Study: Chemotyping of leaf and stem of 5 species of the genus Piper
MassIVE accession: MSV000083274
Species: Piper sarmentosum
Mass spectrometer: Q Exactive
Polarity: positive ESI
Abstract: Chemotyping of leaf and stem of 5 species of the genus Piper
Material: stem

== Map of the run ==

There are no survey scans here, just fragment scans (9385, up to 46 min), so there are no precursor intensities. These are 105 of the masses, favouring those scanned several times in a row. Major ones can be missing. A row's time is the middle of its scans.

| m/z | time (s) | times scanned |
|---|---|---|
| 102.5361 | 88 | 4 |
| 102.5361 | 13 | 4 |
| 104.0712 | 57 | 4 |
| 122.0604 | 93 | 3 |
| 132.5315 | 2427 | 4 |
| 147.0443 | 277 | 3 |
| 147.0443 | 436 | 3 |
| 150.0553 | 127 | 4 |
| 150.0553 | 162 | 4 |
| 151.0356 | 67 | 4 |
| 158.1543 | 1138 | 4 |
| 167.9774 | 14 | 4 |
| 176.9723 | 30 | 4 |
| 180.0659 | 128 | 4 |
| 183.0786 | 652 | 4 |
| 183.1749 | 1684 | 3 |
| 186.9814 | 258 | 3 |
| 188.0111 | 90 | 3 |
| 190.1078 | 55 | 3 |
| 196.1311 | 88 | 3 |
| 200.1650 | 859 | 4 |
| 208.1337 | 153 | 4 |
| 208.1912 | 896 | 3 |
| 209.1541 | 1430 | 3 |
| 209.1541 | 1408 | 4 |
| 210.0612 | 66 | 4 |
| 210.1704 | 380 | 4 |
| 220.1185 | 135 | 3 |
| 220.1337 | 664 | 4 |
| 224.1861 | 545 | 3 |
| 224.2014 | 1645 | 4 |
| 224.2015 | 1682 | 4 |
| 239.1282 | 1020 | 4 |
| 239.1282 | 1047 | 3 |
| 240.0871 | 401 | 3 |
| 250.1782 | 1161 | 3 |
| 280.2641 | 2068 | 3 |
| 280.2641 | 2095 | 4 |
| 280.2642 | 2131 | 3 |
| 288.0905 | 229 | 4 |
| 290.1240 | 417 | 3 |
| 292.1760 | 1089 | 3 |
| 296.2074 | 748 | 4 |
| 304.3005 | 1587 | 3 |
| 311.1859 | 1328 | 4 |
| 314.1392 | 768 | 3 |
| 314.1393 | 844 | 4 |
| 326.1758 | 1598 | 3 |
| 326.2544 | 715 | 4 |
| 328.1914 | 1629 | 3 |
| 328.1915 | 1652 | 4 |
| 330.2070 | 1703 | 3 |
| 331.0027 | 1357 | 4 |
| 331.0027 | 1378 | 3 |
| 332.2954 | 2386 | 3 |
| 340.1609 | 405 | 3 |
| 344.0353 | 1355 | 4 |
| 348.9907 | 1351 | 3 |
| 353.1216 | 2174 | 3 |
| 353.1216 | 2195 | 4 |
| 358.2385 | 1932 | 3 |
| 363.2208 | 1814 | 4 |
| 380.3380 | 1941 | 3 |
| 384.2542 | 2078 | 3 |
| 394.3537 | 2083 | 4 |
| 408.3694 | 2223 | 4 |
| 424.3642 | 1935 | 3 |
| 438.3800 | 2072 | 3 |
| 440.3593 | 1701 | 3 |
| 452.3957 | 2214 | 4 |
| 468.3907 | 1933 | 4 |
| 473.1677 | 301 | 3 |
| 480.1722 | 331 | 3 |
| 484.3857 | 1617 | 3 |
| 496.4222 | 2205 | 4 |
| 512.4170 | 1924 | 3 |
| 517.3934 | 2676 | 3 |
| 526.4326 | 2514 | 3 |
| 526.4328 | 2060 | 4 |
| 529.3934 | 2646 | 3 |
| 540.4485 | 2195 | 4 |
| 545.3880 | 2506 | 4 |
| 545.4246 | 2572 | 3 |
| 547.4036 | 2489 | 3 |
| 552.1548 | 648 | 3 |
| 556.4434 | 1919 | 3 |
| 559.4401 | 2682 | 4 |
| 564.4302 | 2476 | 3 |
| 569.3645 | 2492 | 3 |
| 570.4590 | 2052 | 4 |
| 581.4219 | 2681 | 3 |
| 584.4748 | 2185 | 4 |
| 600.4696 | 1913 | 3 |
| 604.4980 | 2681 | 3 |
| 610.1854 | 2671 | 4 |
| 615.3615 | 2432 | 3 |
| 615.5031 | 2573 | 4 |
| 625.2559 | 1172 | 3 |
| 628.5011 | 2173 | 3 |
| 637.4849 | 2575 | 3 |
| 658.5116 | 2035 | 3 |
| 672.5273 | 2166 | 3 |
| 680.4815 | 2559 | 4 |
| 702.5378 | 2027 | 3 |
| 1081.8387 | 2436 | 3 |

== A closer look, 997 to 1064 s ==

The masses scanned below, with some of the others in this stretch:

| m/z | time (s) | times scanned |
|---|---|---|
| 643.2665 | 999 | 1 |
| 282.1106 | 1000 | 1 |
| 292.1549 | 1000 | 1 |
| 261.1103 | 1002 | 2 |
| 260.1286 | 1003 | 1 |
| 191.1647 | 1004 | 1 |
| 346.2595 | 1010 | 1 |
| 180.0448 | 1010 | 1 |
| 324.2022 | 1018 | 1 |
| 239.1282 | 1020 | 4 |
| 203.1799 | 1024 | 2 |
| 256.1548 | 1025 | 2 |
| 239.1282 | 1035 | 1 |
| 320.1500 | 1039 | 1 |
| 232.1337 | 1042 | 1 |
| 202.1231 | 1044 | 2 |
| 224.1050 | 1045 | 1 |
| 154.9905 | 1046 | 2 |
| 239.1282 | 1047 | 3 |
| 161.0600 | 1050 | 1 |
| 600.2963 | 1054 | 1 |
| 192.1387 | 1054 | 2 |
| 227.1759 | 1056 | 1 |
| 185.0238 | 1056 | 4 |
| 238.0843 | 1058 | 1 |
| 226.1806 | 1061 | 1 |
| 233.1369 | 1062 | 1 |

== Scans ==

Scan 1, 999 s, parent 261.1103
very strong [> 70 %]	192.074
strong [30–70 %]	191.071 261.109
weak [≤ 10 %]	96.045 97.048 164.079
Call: The ion is C13H18NaO4+. This ion alone may not settle the call.

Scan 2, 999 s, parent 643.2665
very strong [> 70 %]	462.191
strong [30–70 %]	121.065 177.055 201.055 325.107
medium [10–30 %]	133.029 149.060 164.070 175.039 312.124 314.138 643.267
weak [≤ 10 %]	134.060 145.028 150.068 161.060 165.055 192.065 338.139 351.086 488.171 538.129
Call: [M+H]+ of C36H38N2O9; best candidate, uncertain: Cannabisin E, COc1cc(C(O)C(Oc2ccc(C=CC(=O)NCCc3ccc(O)cc3)cc2OC)C(=O)NCCc2ccc(O)cc2)ccc1O. Confidence 0.60.
Assigned peaks: 121.065 = C8H9O+ | 133.029 = C8H5O2+ | 149.060 = C9H9O2+ | 164.070 = C9H10NO2+ | 165.055 = C9H9O3+ | 175.039 = C10H7O3+ | 177.055 = C10H9O3+ | 192.065 = C10H10NO3+ | 201.055 = C12H9O3+ | 312.124 = C18H18NO4+ | 325.107 = C19H17O5+ | 338.139 = C20H20NO4+ | 462.191 = C27H28NO6+ | 643.267 = C36H39N2O9+ precursor
Possible structures for C36H38N2O9 [M+H]+ (probability): Cannabisin E, COc1cc(C(O)C(Oc2ccc(C=CC(=O)NCCc3ccc(O)cc3)cc2OC)C(=O)NCCc2ccc(O)cc2)ccc1O 0.60 | COc1cc(C=CC(=O)NCCc2ccc(O)cc2)cc(OC(C(=O)NCCc2ccc(O)cc2)C(O)c2ccc(O)c(OC)c2)c1 0.11 | other 0.29

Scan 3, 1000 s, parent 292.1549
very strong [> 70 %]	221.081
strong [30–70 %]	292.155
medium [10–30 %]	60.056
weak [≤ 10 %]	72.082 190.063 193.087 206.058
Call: The ion is C16H22NO4+. Confidence 1.00.
Assigned peaks: 221.081 = C12H13O4+ (loss of C4H9N) | 292.155 = C16H22NO4+ precursor

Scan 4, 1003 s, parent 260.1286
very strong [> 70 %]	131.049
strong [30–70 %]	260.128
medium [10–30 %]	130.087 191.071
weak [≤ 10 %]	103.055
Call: The ion is C15H18NO3+. Confidence 0.99.
Assigned peaks: 130.087 = C6H12NO2+ | 131.049 = C9H7O+ | 191.071 = C11H11O3+ (loss of C4H7N) | 260.128 = C15H18NO3+ precursor

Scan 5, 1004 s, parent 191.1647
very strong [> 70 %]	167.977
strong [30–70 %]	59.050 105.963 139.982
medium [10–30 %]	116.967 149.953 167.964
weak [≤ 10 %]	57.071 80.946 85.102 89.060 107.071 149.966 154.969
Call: C10H23O3+; most likely C10H22O3 as [M+H]+. No structure assigned. Some main peaks are unassigned, so the spectrum may be mixed.

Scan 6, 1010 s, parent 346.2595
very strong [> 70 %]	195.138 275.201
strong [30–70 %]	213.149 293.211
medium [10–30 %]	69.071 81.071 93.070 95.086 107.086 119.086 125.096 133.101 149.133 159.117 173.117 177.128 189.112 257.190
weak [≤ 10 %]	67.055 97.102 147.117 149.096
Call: C18H36NO5+; most likely C18H32O5 as [M+NH4]+. No structure assigned. Confidence 0.96.
Assigned peaks: 67.055 = C5H7+ | 69.071 = C5H9+ | 81.071 = C6H9+ | 93.070 = C7H9+ | 95.086 = C7H11+ | 97.102 = C7H13+ | 107.086 = C8H11+ | 119.086 = C9H11+ | 125.096 = C8H13O+ | 133.101 = C10H13+ | 147.117 = C11H15+ | 149.096 = C10H13O+ | 149.133 = C11H17+ | 159.117 = C12H15+ | 173.117 = C9H17O3+ | 177.128 = C12H17O+ | 189.112 = C9H17O4+ | 213.149 = C12H21O3+ | 257.190 = C18H25O+ | 275.201 = C18H27O2+ | 293.211 = C18H29O3+ (loss of 2 H2O + NH3)

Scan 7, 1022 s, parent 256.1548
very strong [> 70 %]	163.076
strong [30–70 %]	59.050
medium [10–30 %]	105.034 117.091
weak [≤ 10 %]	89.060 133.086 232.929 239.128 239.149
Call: C13H22NO4+; most likely C13H18O4 as [M+NH4]+. No structure assigned. Confidence 0.97. Likely class: Benzene and substituted derivatives.
Assigned peaks: 59.050 = C3H7O+ | 89.060 = C4H9O2+ | 105.034 = C7H5O+ | 117.091 = C6H13O2+ | 133.086 = C6H13O3+ | 163.076 = C10H11O2+ | 239.128 = C13H19O4+ (loss of NH3)
Possible structures for C13H18O4 [M+NH4]+ (probability): 1-(2-hydroxypropoxy)propan-2-yl benzoate, CC(O)COCC(C)OC(=O)c1ccccc1 0.13 | 1-(1-hydroxypropan-2-yloxy)propan-2-yl benzoate, CC(CO)OCC(C)OC(=O)c1ccccc1 0.10 | 2-(2-hydroxypropoxy)propyl benzoate, CC(O)COC(C)COC(=O)c1ccccc1 0.04 | 2-(1-hydroxypropan-2-yloxy)propyl benzoate, CC(CO)OC(C)COC(=O)c1ccccc1 0.03 | other 0.70

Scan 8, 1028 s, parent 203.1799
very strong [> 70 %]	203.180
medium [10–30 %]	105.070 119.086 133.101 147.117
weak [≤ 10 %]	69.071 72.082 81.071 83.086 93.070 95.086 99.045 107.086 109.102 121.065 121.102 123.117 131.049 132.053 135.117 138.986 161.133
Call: The ion is C15H23+. Confidence 1.00.
Assigned peaks: 69.071 = C5H9+ | 81.071 = C6H9+ | 83.086 = C6H11+ | 93.070 = C7H9+ | 95.086 = C7H11+ | 105.070 = C8H9+ (loss of C7H14) | 107.086 = C8H11+ (loss of C7H12) | 109.102 = C8H13+ (loss of C7H10) | 119.086 = C9H11+ (loss of C6H12) | 121.102 = C9H13+ (loss of C6H10) | 133.101 = C10H13+ (loss of C5H10) | 147.117 = C11H15+ (loss of C4H8) | 161.133 = C12H17+ (loss of C3H6) | 203.180 = C15H23+ precursor

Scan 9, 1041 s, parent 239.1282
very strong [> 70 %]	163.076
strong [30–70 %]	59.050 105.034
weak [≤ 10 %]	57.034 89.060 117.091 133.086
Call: C13H19O4+; most likely C13H18O4 as [M+H]+. No structure assigned. Confidence 0.98.
Assigned peaks: 59.050 = C3H7O+ | 89.060 = C4H9O2+ | 105.034 = C7H5O+ | 117.091 = C6H13O2+ | 133.086 = C6H13O3+ | 163.076 = C10H11O2+ (loss of C3H8O2)
Possible structures for C13H18O4 [M+H]+ (probability): 2-[2-(2-methoxyethoxy)ethoxy]-1-phenylethanone, COCCOCCOCC(=O)c1ccccc1 0.14 | 1-(2-hydroxypropoxy)propan-2-yl benzoate, CC(O)COCC(C)OC(=O)c1ccccc1 0.09 | other 0.77

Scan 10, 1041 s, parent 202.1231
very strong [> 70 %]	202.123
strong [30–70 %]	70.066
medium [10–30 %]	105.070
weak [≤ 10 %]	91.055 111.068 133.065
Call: C13H16NO+; most likely C13H15NO as [M+H]+. No structure assigned. Confidence 0.90.
Assigned peaks: 70.066 = C4H8N+ | 91.055 = C7H7+ | 105.070 = C8H9+ (loss of C5H7NO) | 202.123 = C13H16NO+ precursor
Possible structures for C13H15NO [M+H]+ (probability): O=C(CCc1ccccc1)N1C=CCC1 (in silico) 0.13 | other 0.87

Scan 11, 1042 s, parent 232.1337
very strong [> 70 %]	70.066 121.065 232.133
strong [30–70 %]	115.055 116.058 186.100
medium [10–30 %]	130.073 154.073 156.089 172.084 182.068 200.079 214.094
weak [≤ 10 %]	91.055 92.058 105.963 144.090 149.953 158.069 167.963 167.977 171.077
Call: C14H18NO2+; most likely C14H17NO2 as [M+H]+. No structure assigned.

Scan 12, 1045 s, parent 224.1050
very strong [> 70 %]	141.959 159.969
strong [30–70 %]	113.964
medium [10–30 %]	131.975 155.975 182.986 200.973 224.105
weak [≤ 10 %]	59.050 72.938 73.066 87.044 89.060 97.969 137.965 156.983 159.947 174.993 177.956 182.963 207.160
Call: Comes out with scan 10, and the two masses fit one molecule, C13H15NO, as [M+H]+ there and [M+Na]+ here. So this ion is probably C13H15NNaO+.

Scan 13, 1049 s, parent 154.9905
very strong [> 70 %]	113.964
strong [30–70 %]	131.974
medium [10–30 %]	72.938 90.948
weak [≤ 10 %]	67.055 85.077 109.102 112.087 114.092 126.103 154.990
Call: Reads as inorganic or metal-containing ion. Confidence 0.80.

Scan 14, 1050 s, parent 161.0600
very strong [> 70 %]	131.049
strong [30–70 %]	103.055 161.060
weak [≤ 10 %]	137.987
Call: The ion is C10H9O2+. Confidence 0.99.
Assigned peaks: 103.055 = C8H7+ (loss of C2H2O2) | 131.049 = C9H7O+ (loss of CH2O) | 161.060 = C10H9O2+ precursor

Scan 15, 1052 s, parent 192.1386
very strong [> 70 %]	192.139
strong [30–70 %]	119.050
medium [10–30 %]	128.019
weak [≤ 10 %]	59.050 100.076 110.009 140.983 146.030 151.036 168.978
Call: The ion is C12H18NO+. Confidence 1.00. Likely class: Benzene and substituted derivatives.
Assigned peaks: 100.076 = C5H10NO+ (loss of C7H8) | 119.050 = C8H7O+ (loss of C4H11N) | 192.139 = C12H18NO+ precursor

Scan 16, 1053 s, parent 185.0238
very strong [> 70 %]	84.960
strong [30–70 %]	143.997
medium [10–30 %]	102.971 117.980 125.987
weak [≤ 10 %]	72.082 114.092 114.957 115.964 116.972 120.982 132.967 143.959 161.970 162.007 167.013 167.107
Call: Reads as inorganic or metal-containing ion. Confidence 0.80.

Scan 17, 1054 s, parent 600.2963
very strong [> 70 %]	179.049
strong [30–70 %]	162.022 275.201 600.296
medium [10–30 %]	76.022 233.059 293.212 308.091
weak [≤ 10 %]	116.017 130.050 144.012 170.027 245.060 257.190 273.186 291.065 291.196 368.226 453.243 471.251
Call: Tentative composition C28H46N3O9S+. Confidence 0.69.
Assigned peaks: 76.022 = C2H6NS+ | 144.012 = C5H6NO2S+ | 162.022 = C5H8NO3S+ | 275.201 = C18H27O2+ | 291.196 = C18H27O3+ | 293.212 = C18H29O3+ | 368.226 = C20H34NO3S+ | 453.243 = C23H37N2O5S+ | 600.296 = C28H46N3O9S+ precursor
Possible structures for C28H45N3O9S [M+H]+ (probability): CCC=CCC=CC(CC(=O)CCCCCCCC(=O)O)SCC(NC(=O)CCC(N)C(=O)O)C(=O)NCC(=O)O (in silico) 0.13 | other 0.87

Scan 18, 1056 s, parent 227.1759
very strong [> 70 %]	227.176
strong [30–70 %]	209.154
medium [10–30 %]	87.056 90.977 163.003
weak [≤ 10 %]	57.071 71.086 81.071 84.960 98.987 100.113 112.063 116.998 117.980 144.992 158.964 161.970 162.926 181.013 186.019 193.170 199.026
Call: Tentative composition C12H23N2O2+. This spectrum alone may not be enough to confirm it.

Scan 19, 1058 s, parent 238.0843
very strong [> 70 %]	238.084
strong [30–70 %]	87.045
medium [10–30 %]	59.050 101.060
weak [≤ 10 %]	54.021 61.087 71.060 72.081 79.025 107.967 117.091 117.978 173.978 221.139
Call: Fragments with one fitting formula: 117.091 C6H13O2+, 101.060 C5H9O2+. No formula scored well. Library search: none.

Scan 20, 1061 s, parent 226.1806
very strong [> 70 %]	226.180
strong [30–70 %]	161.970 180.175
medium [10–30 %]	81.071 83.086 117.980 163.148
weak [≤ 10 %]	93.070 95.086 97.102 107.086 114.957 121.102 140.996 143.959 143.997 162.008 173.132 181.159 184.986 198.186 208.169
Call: The ion is C13H24NO2+. Confidence 1.00.
Assigned peaks: 81.071 = C6H9+ | 83.086 = C6H11+ | 93.070 = C7H9+ | 95.086 = C7H11+ | 97.102 = C7H13+ | 107.086 = C8H11+ | 121.102 = C9H13+ | 163.148 = C12H19+ (loss of CH5NO2) | 173.132 = C13H17+ (loss of 2 H2O + NH3) | 180.175 = C12H22N+ (loss of CH2O2) | 181.159 = C12H21O+ (loss of CH3NO) | 198.186 = C12H24NO+ (loss of CO) | 208.169 = C13H22NO+ (loss of H2O) | 226.180 = C13H24NO2+ precursor
Possible structures (probability): 13-amino-13-oxotridecanoic acid, NC(=O)CCCCCCCCCCCC(=O)O as [M+H-H2O]+ (in silico) 0.09 | azacyclotetradecane-2,14-dione, O=C1CCCCCCCCCCCC(=O)N1 as [M+H]+ 0.05 | other 0.86

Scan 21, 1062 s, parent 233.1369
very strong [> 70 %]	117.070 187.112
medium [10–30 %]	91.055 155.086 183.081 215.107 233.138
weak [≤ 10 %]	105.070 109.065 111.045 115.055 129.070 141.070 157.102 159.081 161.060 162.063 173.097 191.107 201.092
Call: Possibly a dimer of the ion at 117.070. Fragments with one fitting formula: 129.070 C10H9+, 117.070 C9H9+. No formula scored well. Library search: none.

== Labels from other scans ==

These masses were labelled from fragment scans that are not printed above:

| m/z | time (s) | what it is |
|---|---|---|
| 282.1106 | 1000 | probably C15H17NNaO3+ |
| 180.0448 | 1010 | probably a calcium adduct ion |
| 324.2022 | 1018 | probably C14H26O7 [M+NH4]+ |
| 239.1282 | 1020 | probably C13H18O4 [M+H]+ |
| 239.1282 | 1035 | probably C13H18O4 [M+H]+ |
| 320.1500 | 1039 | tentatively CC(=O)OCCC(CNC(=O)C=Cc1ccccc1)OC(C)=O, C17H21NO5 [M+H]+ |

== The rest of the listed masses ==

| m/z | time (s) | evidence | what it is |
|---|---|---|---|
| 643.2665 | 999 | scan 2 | tentatively Cannabisin E, C36H38N2O9 [M+H]+ |
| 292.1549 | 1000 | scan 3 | C16H22NO4+ |
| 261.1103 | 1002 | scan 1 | probably C13H18NaO4+ |
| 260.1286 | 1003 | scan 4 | C15H18NO3+ |
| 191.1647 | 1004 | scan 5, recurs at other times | probably C10H22O3 [M+H]+ (the spectrum may be mixed) (perhaps background, or a peak's tail) |
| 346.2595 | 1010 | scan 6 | probably C18H32O5 [M+NH4]+ |
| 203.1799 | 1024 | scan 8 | C15H23+ |
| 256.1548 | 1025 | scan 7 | probably C13H18O4 [M+NH4]+ |
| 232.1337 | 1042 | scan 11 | probably C14H17NO2 [M+H]+ |
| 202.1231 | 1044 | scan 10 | probably C13H15NO [M+H]+ |
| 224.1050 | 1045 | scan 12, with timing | probably [M+Na]+ of the molecule that gives 202.1231 (C13H15NO) |
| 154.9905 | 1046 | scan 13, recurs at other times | probably an inorganic or metal-containing ion (perhaps background, or a peak's tail) |
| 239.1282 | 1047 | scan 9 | probably C13H18O4 [M+H]+ |
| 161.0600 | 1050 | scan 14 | C10H9O2+ |
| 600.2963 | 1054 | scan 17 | tentatively C28H46N3O9S+ |
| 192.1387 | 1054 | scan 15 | C12H18NO+ |
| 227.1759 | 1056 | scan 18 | tentatively C12H23N2O2+ |
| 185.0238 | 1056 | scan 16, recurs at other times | probably an inorganic or metal-containing ion (perhaps background, or a peak's tail) |
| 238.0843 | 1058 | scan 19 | no label |
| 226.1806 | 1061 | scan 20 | C13H24NO2+ |
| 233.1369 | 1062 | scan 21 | no label |

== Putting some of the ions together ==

- At 1044 s, 2 masses probably come from one molecule, C13H15NO: 202.1231 [M+H]+ and 224.1050 [M+Na]+.